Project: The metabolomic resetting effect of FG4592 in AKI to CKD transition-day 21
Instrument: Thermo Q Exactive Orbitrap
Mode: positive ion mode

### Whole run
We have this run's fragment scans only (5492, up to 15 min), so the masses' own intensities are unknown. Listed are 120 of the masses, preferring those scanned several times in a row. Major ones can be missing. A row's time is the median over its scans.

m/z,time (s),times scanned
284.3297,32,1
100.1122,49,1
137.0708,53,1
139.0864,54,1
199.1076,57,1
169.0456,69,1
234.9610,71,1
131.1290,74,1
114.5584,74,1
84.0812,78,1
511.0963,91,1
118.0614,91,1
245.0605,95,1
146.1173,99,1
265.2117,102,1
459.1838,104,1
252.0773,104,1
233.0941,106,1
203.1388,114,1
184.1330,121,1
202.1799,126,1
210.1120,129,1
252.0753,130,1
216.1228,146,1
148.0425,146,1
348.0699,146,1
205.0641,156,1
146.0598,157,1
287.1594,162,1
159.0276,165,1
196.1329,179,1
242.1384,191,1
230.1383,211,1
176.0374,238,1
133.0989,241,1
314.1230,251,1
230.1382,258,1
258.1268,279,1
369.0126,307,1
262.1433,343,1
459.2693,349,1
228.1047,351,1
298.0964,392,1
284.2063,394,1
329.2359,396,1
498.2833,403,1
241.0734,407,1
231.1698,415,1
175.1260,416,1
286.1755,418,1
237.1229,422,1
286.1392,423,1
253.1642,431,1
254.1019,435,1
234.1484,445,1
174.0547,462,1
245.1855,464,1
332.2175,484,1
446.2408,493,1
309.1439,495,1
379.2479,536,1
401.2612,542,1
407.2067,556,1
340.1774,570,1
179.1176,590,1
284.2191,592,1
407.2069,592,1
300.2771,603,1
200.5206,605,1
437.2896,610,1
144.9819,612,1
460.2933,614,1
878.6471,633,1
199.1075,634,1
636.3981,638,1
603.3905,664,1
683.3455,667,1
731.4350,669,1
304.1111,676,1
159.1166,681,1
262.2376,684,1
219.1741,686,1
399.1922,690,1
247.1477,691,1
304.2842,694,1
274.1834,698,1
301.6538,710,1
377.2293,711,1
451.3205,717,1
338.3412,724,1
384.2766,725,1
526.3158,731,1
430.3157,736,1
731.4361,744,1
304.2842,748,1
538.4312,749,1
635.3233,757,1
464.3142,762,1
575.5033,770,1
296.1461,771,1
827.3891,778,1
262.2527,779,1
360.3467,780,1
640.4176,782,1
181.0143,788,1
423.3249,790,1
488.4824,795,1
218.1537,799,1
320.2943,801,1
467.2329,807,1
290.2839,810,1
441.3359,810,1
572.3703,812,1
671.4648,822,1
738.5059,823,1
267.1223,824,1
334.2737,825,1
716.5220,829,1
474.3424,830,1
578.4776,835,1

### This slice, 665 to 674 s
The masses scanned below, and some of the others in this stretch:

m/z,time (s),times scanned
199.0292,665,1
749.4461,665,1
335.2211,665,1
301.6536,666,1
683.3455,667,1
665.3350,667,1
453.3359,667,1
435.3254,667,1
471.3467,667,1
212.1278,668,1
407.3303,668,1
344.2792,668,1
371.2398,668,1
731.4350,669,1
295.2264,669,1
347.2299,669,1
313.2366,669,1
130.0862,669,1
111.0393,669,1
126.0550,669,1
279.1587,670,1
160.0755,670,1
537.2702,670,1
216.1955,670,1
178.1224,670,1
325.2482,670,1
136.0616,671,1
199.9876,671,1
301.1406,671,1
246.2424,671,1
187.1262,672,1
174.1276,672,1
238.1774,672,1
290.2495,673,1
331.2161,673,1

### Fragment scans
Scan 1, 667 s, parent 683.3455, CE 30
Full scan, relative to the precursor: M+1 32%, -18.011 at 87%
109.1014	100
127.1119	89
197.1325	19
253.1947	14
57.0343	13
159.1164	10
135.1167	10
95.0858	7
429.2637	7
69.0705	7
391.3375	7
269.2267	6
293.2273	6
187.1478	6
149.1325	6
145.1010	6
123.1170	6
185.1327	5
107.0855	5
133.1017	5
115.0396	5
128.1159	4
Fragments with one fitting formula: 149.1325 C11H17+, 145.1010 C11H13+, 135.1167 C10H15+, 127.1119 C8H15O+, 123.1170 C9H15+, 109.1014 C8H13+, 107.0855 C8H11+, 95.0858 C7H11+, 69.0705 C5H9+. No confident formula. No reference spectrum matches.

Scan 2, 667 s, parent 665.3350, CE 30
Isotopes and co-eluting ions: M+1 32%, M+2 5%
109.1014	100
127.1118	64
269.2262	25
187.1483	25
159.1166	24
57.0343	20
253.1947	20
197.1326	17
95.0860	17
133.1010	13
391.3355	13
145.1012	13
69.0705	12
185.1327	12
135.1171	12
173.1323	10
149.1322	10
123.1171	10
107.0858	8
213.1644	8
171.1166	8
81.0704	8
Fragments with one fitting formula: 173.1323 C13H17+, 159.1166 C12H15+, 145.1012 C11H13+, 135.1171 C10H15+, 133.1010 C10H13+, 127.1118 C8H15O+, 123.1171 C9H15+, 109.1014 C8H13+, 107.0858 C8H11+, 95.0860 C7H11+, 81.0704 C6H9+, 69.0705 C5H9+. Ranked ion formulas (unconfirmed): C35H53O10S+ 0.28; C31H53O15+ 0.16. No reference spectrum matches.

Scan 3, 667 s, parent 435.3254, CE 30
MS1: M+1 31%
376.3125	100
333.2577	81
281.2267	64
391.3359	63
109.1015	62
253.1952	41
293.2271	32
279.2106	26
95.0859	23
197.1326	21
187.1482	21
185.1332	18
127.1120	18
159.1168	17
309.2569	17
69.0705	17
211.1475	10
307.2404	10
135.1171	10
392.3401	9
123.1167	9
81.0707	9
Best ion formula, uncertain: C30H43O2+. Confidence 0.59.
Annotated peaks: m/z 391.3359 C29H43+ (CO2 lost) | m/z 376.3125 C28H40+• | m/z 333.2577 C25H33+ (C5H10O2 lost) | m/z 293.2271 C22H29+ (C8H14O2 lost) | m/z 281.2267 C21H29+ (C9H14O2 lost) | m/z 279.2106 C21H27+ (C9H16O2 lost) | m/z 253.1952 C19H25+ (C11H18O2 lost) | m/z 197.1326 C15H17+ | m/z 187.1482 C14H19+ | m/z 185.1332 C14H17+ | m/z 159.1168 C12H15+ | m/z 135.1171 C10H15+ | m/z 127.1120 C8H15O+ | m/z 123.1167 C9H15+ | m/z 109.1015 C8H13+ | m/z 95.0859 C7H11+ | m/z 81.0707 C6H9+ | m/z 69.0705 C5H9+

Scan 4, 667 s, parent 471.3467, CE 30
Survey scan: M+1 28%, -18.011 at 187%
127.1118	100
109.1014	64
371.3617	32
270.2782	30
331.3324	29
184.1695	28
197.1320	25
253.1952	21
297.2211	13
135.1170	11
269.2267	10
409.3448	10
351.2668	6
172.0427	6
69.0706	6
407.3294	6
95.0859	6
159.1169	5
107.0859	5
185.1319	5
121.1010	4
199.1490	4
The ion is C30H47O4+. Confidence 0.98.
Annotated peaks: m/z 297.2211 C21H29O+ (C9H18O3 lost) | m/z 269.2267 C20H29+ | m/z 253.1952 C19H25+ | m/z 199.1490 C15H19+ | m/z 197.1320 C15H17+ | m/z 159.1169 C12H15+ | m/z 135.1170 C10H15+ | m/z 127.1118 C8H15O+ | m/z 121.1010 C9H13+ | m/z 109.1014 C8H13+ | m/z 107.0859 C8H11+ | m/z 95.0859 C7H11+ | m/z 69.0706 C5H9+
Possible structures for C30H46O4 [M+H]+ (probability): CC1(C)CCCC(C)(C2CCC3(C)C2C(=O)CC2C4(C)CCC(=O)C(C)(C)C4C(=O)CC23C)O1 (21%) | CC1(C)CCCC(C)(C2C3CC4(C)C5CCC6C(C)(CCC(O)C6(C)C)C5=CCC24C(=O)O3)O1 (6%) | not listed (73%)

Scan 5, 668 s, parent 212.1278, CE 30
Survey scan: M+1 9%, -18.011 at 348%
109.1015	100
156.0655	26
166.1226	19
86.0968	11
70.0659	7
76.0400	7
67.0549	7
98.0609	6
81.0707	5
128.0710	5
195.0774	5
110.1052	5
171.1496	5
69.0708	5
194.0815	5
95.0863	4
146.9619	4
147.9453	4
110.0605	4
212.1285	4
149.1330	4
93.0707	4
Likely formula C11H17NO3 ([M+H]+, ion C11H18NO3+). Confidence 0.85.
Annotated peaks: m/z 212.1285 precursor | m/z 166.1226 C10H16NO+ (CH2O2 lost) | m/z 156.0655 C7H10NO3+ (C4H8 lost) | m/z 128.0710 C6H10NO2+ (C5H8O lost) | m/z 110.0605 C6H8NO+ (C5H10O2 lost) | m/z 109.1015 C8H13+ (C3H5NO3 lost) | m/z 98.0609 C5H8NO+ (C6H10O2 lost) | m/z 95.0863 C7H11+ (C4H7NO3 lost) | m/z 86.0968 C5H12N+ (C6H6O3 lost) | m/z 81.0707 C6H9+ (C5H9NO3 lost) | m/z 76.0400 C2H6NO2+ (C9H12O lost) | m/z 70.0659 C4H8N+ (C7H10O3 lost) | m/z 69.0708 C5H9+ (C6H9NO3 lost) | m/z 67.0549 C5H7+ (C6H11NO3 lost)

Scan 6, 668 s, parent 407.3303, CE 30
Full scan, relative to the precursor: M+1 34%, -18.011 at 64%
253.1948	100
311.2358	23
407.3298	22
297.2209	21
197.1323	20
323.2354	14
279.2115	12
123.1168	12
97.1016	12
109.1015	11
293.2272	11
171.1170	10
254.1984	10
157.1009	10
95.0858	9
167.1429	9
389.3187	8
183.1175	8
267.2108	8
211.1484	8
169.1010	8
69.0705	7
The ion is C29H43O+. Confidence 0.94.
Annotated peaks: m/z 407.3298 precursor | m/z 293.2272 C22H29+ (C7H14O lost) | m/z 279.2115 C21H27+ (C8H16O lost) | m/z 267.2108 C20H27+ (C9H16O lost) | m/z 253.1948 C19H25+ (C10H18O lost) | m/z 211.1484 C16H19+ (C13H24O lost) | m/z 197.1323 C15H17+ | m/z 183.1175 C14H15+ | m/z 171.1170 C13H15+ | m/z 169.1010 C13H13+ | m/z 167.1429 C11H19O+ | m/z 157.1009 C12H13+ | m/z 123.1168 C9H15+ | m/z 109.1015 C8H13+ | m/z 97.1016 C7H13+ | m/z 95.0858 C7H11+ | m/z 69.0705 C5H9+

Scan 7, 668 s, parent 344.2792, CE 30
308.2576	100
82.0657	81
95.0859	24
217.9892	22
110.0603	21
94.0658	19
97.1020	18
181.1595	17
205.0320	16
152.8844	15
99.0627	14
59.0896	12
The ion is C19H38NO4+. Confidence 0.91.
Annotated peaks: m/z 181.1595 C12H21O+ (C7H17NO3 lost) | m/z 110.0603 C6H8NO+ | m/z 97.1020 C7H13+ | m/z 95.0859 C7H11+ | m/z 94.0658 C6H8N+ | m/z 82.0657 C5H8N+
Possible structures for C19H37NO4 [M+H]+ (probability): CC1C(O)CCC(CCCCCCCCCC(O)CC(=O)O)N1C (5%) | CCCCCCCCCCCCCCC(O)C1NC(=O)OC1CO (4%) | not listed (91%)

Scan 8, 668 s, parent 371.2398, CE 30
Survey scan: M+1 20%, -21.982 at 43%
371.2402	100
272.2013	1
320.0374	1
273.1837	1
The ion is C18H36NaO6+. This ion alone may not settle the call.

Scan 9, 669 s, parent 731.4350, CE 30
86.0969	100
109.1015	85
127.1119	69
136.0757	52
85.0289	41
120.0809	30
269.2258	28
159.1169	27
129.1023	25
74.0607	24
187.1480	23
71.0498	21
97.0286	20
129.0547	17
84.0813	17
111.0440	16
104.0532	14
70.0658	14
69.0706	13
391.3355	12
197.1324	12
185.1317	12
Fragments with one fitting formula: 159.1169 C12H15+, 136.0757 C8H10NO+, 129.1023 C6H13N2O+, 129.0547 C6H9O3+, 127.1119 C8H15O+, 120.0809 C8H10N+, 111.0440 C6H7O2+, 109.1015 C8H13+, 97.0286 C5H5O2+, 86.0969 C5H12N+, 85.0289 C4H5O2+, 84.0813 C5H10N+, 74.0607 C3H8NO+, 71.0498 C4H7O+, 70.0658 C4H8N+, 69.0706 C5H9+. No confident formula. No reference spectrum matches. The spectrum may be mixed.

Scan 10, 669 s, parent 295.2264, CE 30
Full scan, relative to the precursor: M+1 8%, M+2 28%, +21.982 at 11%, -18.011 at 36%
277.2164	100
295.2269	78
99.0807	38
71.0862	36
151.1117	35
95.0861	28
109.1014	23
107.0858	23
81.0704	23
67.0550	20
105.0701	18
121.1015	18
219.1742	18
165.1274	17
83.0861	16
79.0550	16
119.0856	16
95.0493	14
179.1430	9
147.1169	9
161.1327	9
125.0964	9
The ion is C18H31O3+. Confidence 1.00.
Annotated peaks: m/z 295.2269 precursor | m/z 277.2164 C18H29O2+ (H2O lost) | m/z 219.1742 C15H23O+ (C3H8O2 lost) | m/z 179.1430 C12H19O+ (C6H12O2 lost) | m/z 165.1274 C11H17O+ (C7H14O2 lost) | m/z 161.1327 C12H17+ (C6H14O3 lost) | m/z 151.1117 C10H15O+ (C8H16O2 lost) | m/z 147.1169 C11H15+ (C7H16O3 lost) | m/z 125.0964 C8H13O+ (C10H18O2 lost) | m/z 121.1015 C9H13+ (C9H18O3 lost) | m/z 119.0856 C9H11+ (C9H20O3 lost) | m/z 109.1014 C8H13+ (C10H18O3 lost) | m/z 107.0858 C8H11+ (C10H20O3 lost) | m/z 105.0701 C8H9+ (C10H22O3 lost) | m/z 99.0807 C6H11O+ (C12H20O2 lost) | m/z 95.0861 C7H11+ | m/z 95.0493 C6H7O+ | m/z 83.0861 C6H11+ | m/z 81.0704 C6H9+ | m/z 79.0550 C6H7+ | m/z 71.0862 C5H11+ | m/z 67.0550 C5H7+

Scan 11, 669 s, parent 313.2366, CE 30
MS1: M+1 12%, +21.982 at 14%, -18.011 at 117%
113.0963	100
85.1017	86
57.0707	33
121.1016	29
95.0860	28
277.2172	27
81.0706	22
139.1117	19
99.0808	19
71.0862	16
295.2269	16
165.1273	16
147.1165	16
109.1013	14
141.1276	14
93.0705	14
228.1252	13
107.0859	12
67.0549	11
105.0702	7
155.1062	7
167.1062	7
The ion is C18H33O4+. Confidence 0.99.
Annotated peaks: m/z 295.2269 C18H31O3+ (H2O lost) | m/z 277.2172 C18H29O2+ (2 H2O lost) | m/z 167.1062 C10H15O2+ (C8H18O2 lost) | m/z 165.1273 C11H17O+ (C7H16O3 lost) | m/z 155.1062 C9H15O2+ (C9H18O2 lost) | m/z 147.1165 C11H15+ | m/z 141.1276 C9H17O+ (C9H16O3 lost) | m/z 139.1117 C9H15O+ (C9H18O3 lost) | m/z 121.1016 C9H13+ (C9H20O4 lost) | m/z 113.0963 C7H13O+ | m/z 109.1013 C8H13+ | m/z 107.0859 C8H11+ | m/z 105.0702 C8H9+ | m/z 99.0808 C6H11O+ | m/z 95.0860 C7H11+ | m/z 93.0705 C7H9+ | m/z 85.1017 C6H13+ | m/z 81.0706 C6H9+ | m/z 71.0862 C5H11+ | m/z 67.0549 C5H7+ | m/z 57.0707 C4H9+

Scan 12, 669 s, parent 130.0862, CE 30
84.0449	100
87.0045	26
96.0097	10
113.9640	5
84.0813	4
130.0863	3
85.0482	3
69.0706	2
Likely formula C6H11NO2 ([M+H]+, ion C6H12NO2+). Confidence 0.82. The spectrum may be mixed.
Annotated peaks: m/z 130.0863 precursor | m/z 84.0813 C5H10N+ (CH2O2 lost) | m/z 84.0449 C4H6NO+ (C2H6O lost)

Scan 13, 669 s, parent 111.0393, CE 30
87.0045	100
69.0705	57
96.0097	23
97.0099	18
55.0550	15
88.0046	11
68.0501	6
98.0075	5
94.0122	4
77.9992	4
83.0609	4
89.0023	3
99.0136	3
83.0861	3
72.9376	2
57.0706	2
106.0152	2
No confident formula. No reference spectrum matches. The spectrum may be mixed.

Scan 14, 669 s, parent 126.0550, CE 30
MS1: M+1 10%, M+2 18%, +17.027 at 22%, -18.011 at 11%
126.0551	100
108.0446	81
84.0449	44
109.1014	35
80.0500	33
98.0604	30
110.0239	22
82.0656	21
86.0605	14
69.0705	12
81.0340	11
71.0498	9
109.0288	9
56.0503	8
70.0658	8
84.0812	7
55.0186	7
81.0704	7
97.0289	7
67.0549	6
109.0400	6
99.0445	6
Likely formula C6H7NO2 ([M+H]+, ion C6H8NO2+). Confidence 0.79.
Annotated peaks: m/z 126.0551 precursor | m/z 110.0239 C5H4NO2+ (CH4 lost) | m/z 109.0288 C6H5O2+ (NH3 lost) | m/z 108.0446 C6H6NO+ (H2O lost) | m/z 99.0445 C5H7O2+ (HCN lost) | m/z 98.0604 C5H8NO+ (CO lost) | m/z 97.0289 C5H5O2+ (CH3N lost) | m/z 84.0449 C4H6NO+ (C2H2O lost) | m/z 82.0656 C5H8N+ (CO2 lost) | m/z 81.0340 C5H5O+ (CH3NO lost) | m/z 80.0500 C5H6N+ (CH2O2 lost) | m/z 71.0498 C4H7O+ (C2HNO lost) | m/z 70.0658 C4H8N+ (C2O2 lost) | m/z 67.0549 C5H7+ (CHNO2 lost) | m/z 56.0503 C3H6N+ (C3H2O2 lost) | m/z 55.0186 C3H3O+ (C3H5NO lost)

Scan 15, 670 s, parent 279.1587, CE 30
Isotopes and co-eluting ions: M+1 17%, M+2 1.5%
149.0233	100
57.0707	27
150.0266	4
[M+H]+ of C16H22O4; a weak lead is Dibutyl phthalate, CCCCOC(=O)c1ccccc1C(=O)OCCCC or something close to it. Confidence 0.55.
Annotated peaks: m/z 149.0233 C8H5O3+ (C8H18O lost) | m/z 57.0707 C4H9+

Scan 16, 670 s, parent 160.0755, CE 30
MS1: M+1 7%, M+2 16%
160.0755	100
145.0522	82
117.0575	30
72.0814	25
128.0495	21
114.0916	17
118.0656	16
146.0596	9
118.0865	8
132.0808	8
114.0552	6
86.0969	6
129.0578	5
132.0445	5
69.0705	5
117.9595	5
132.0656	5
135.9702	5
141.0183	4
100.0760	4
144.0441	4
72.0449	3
Best ion formula, uncertain: C10H10NO+. Confidence 0.86.
Annotated peaks: m/z 160.0755 precursor | m/z 146.0596 C9H8NO+ (CH2 lost) | m/z 145.0522 C9H7NO+• | m/z 144.0441 C9H6NO+ (CH4 lost) | m/z 132.0808 C9H10N+ (CO lost) | m/z 132.0445 C8H6NO+ (C2H4 lost) | m/z 128.0495 C9H6N+ (CH4O lost) | m/z 118.0656 C8H8N+ (C2H2O lost) | m/z 117.0575 C8H7N+•

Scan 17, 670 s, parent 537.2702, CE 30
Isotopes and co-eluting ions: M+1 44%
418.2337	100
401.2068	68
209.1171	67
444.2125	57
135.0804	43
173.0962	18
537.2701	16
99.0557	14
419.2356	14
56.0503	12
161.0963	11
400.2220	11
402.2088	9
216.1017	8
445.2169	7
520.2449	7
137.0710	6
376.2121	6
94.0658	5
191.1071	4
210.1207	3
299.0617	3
Fragments with one fitting formula: 137.0710 C7H9N2O+, 135.0804 C9H11O+, 99.0557 C4H7N2O+, 94.0658 C6H8N+. Ranked ion formulas (unconfirmed): C30H38FN4O2S+ 0.10. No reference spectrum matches.

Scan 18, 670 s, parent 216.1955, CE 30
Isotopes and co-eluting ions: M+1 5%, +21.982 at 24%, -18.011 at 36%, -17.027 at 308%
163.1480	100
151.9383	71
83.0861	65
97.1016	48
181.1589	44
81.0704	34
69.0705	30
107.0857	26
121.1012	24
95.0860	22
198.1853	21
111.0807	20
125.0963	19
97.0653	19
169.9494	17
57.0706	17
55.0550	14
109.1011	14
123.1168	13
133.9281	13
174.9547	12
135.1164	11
The ion is C12H26NO2+. Confidence 1.00.
Annotated peaks: m/z 198.1853 C12H24NO+ (H2O lost) | m/z 181.1589 C12H21O+ (H2O + NH3 lost) | m/z 163.1480 C12H19+ (2 H2O + NH3 lost) | m/z 135.1164 C10H15+ | m/z 123.1168 C9H15+ | m/z 121.1012 C9H13+ | m/z 111.0807 C7H11O+ | m/z 109.1011 C8H13+ | m/z 107.0857 C8H11+ | m/z 97.1016 C7H13+ (C5H13NO2 lost) | m/z 97.0653 C6H9O+ | m/z 95.0860 C7H11+ | m/z 83.0861 C6H11+ (C6H15NO2 lost) | m/z 81.0704 C6H9+ | m/z 69.0705 C5H9+ (C7H17NO2 lost) | m/z 57.0706 C4H9+ (C8H17NO2 lost) | m/z 55.0550 C4H7+ (C8H19NO2 lost)

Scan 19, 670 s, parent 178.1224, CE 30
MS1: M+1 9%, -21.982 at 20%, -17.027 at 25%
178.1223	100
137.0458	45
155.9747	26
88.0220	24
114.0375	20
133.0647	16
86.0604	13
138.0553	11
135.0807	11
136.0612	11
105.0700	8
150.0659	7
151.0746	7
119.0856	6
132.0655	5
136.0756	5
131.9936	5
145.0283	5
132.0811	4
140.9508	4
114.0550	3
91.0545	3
The ion is C11H16NO+. A better scan would help confirm this.

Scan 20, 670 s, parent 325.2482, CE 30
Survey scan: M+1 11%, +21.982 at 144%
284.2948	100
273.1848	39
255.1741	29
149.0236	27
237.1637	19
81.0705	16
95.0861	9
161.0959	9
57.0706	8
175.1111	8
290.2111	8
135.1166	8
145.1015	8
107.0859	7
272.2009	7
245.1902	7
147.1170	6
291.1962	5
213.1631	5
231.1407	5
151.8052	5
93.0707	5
Best ion formula, uncertain: C18H33N2O3+. This spectrum alone may not be enough to confirm it. Much of the strong signal is not assigned to this ion.

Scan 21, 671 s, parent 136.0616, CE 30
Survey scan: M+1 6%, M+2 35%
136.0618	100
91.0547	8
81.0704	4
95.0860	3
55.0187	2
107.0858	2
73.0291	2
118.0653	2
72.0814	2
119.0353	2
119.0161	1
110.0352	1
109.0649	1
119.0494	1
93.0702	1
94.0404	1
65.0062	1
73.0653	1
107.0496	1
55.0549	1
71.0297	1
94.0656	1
Best ion formula, uncertain: C5H6N5+.

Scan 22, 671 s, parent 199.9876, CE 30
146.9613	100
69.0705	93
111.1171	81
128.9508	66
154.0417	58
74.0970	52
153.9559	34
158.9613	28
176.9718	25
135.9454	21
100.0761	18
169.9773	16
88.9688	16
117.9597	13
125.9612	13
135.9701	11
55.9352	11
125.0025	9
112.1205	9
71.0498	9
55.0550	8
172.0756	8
Probably not a sample metabolite as such: iron adduct ion, FeC5H8N2O3+. Confidence 0.96. The spectrum may be mixed.

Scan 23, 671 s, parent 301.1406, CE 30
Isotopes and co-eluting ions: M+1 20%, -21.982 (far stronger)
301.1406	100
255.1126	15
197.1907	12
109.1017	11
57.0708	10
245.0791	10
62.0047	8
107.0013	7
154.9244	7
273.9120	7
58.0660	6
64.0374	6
Best ion formula, uncertain: C16H22NaO4+.

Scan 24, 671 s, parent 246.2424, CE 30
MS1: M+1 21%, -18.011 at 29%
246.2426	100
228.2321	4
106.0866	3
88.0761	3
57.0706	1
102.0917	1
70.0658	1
The ion is C14H32NO2+. Confidence 1.00.
Annotated peaks: m/z 246.2426 precursor | m/z 228.2321 C14H30NO+ (H2O lost) | m/z 57.0706 C4H9+ (C10H23NO2 lost)

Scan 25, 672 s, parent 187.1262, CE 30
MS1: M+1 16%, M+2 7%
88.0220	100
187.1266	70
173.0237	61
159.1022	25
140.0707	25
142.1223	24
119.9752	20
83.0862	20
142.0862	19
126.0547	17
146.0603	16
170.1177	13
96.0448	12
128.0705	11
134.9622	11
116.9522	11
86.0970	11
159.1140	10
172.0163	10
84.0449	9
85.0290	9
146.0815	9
Best ion formula, uncertain: C9H19N2S+. This spectrum alone may not be enough to confirm it.

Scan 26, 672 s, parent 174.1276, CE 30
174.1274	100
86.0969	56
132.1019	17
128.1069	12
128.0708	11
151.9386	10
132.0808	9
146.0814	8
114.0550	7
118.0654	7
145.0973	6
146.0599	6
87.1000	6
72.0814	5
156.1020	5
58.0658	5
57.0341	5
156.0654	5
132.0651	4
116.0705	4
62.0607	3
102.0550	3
Best ion formula, uncertain: C12H16N+. The spectrum may be mixed.

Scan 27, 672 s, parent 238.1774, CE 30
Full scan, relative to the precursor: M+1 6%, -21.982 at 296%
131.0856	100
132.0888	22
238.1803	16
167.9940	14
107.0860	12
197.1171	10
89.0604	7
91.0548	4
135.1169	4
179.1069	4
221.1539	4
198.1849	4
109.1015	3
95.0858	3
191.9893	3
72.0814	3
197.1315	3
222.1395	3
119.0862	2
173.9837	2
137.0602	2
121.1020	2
The ion is C12H25NNaO2+. This ion alone may not settle the call. Much of the strong signal is not assigned to this ion.

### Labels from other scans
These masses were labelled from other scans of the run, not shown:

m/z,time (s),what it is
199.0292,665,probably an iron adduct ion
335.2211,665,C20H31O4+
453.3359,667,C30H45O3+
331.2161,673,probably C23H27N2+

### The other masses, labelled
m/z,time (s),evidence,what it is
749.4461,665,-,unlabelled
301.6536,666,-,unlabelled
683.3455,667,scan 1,unlabelled
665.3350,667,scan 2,unlabelled
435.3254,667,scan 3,tentatively C30H43O2+
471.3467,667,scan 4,C30H47O4+
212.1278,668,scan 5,probably C11H17NO3 [M+H]+
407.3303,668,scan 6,C29H43O+
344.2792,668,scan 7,C19H38NO4+
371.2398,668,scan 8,probably C18H36NaO6+
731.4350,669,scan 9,unlabelled
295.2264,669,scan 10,C18H31O3+
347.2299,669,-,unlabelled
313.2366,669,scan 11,C18H33O4+
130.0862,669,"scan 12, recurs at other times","probably C6H11NO2 [M+H]+ (the spectrum may be mixed) (perhaps background, or a peak's tail)"
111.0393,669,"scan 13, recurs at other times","unlabelled (perhaps background, or a peak's tail)"
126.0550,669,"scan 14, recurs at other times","probably C6H7NO2 [M+H]+ (perhaps background, or a peak's tail)"
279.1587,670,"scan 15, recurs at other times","tentatively Dibutyl phthalate or an isomer, C16H22O4 [M+H]+, usually a lab contaminant (perhaps background, or a peak's tail)"
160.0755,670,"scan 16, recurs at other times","tentatively C10H10NO+ (perhaps background, or a peak's tail)"
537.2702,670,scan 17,unlabelled
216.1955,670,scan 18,C12H26NO2+
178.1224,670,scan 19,probably C11H16NO+
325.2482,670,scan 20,tentatively C18H33N2O3+ (the spectrum may be mixed)
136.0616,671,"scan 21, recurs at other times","tentatively C5H6N5+ (perhaps background, or a peak's tail)"
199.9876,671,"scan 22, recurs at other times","probably an iron adduct ion (perhaps background, or a peak's tail)"
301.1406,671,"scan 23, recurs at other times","tentatively C16H22NaO4+ (perhaps background, or a peak's tail)"
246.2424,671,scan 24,C14H32NO2+
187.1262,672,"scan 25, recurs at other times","tentatively C9H19N2S+ (perhaps background, or a peak's tail)"
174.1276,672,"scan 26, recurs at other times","tentatively C12H16N+ (the spectrum may be mixed) (perhaps background, or a peak's tail)"
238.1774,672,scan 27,probably C12H25NNaO2+ (the spectrum may be mixed)
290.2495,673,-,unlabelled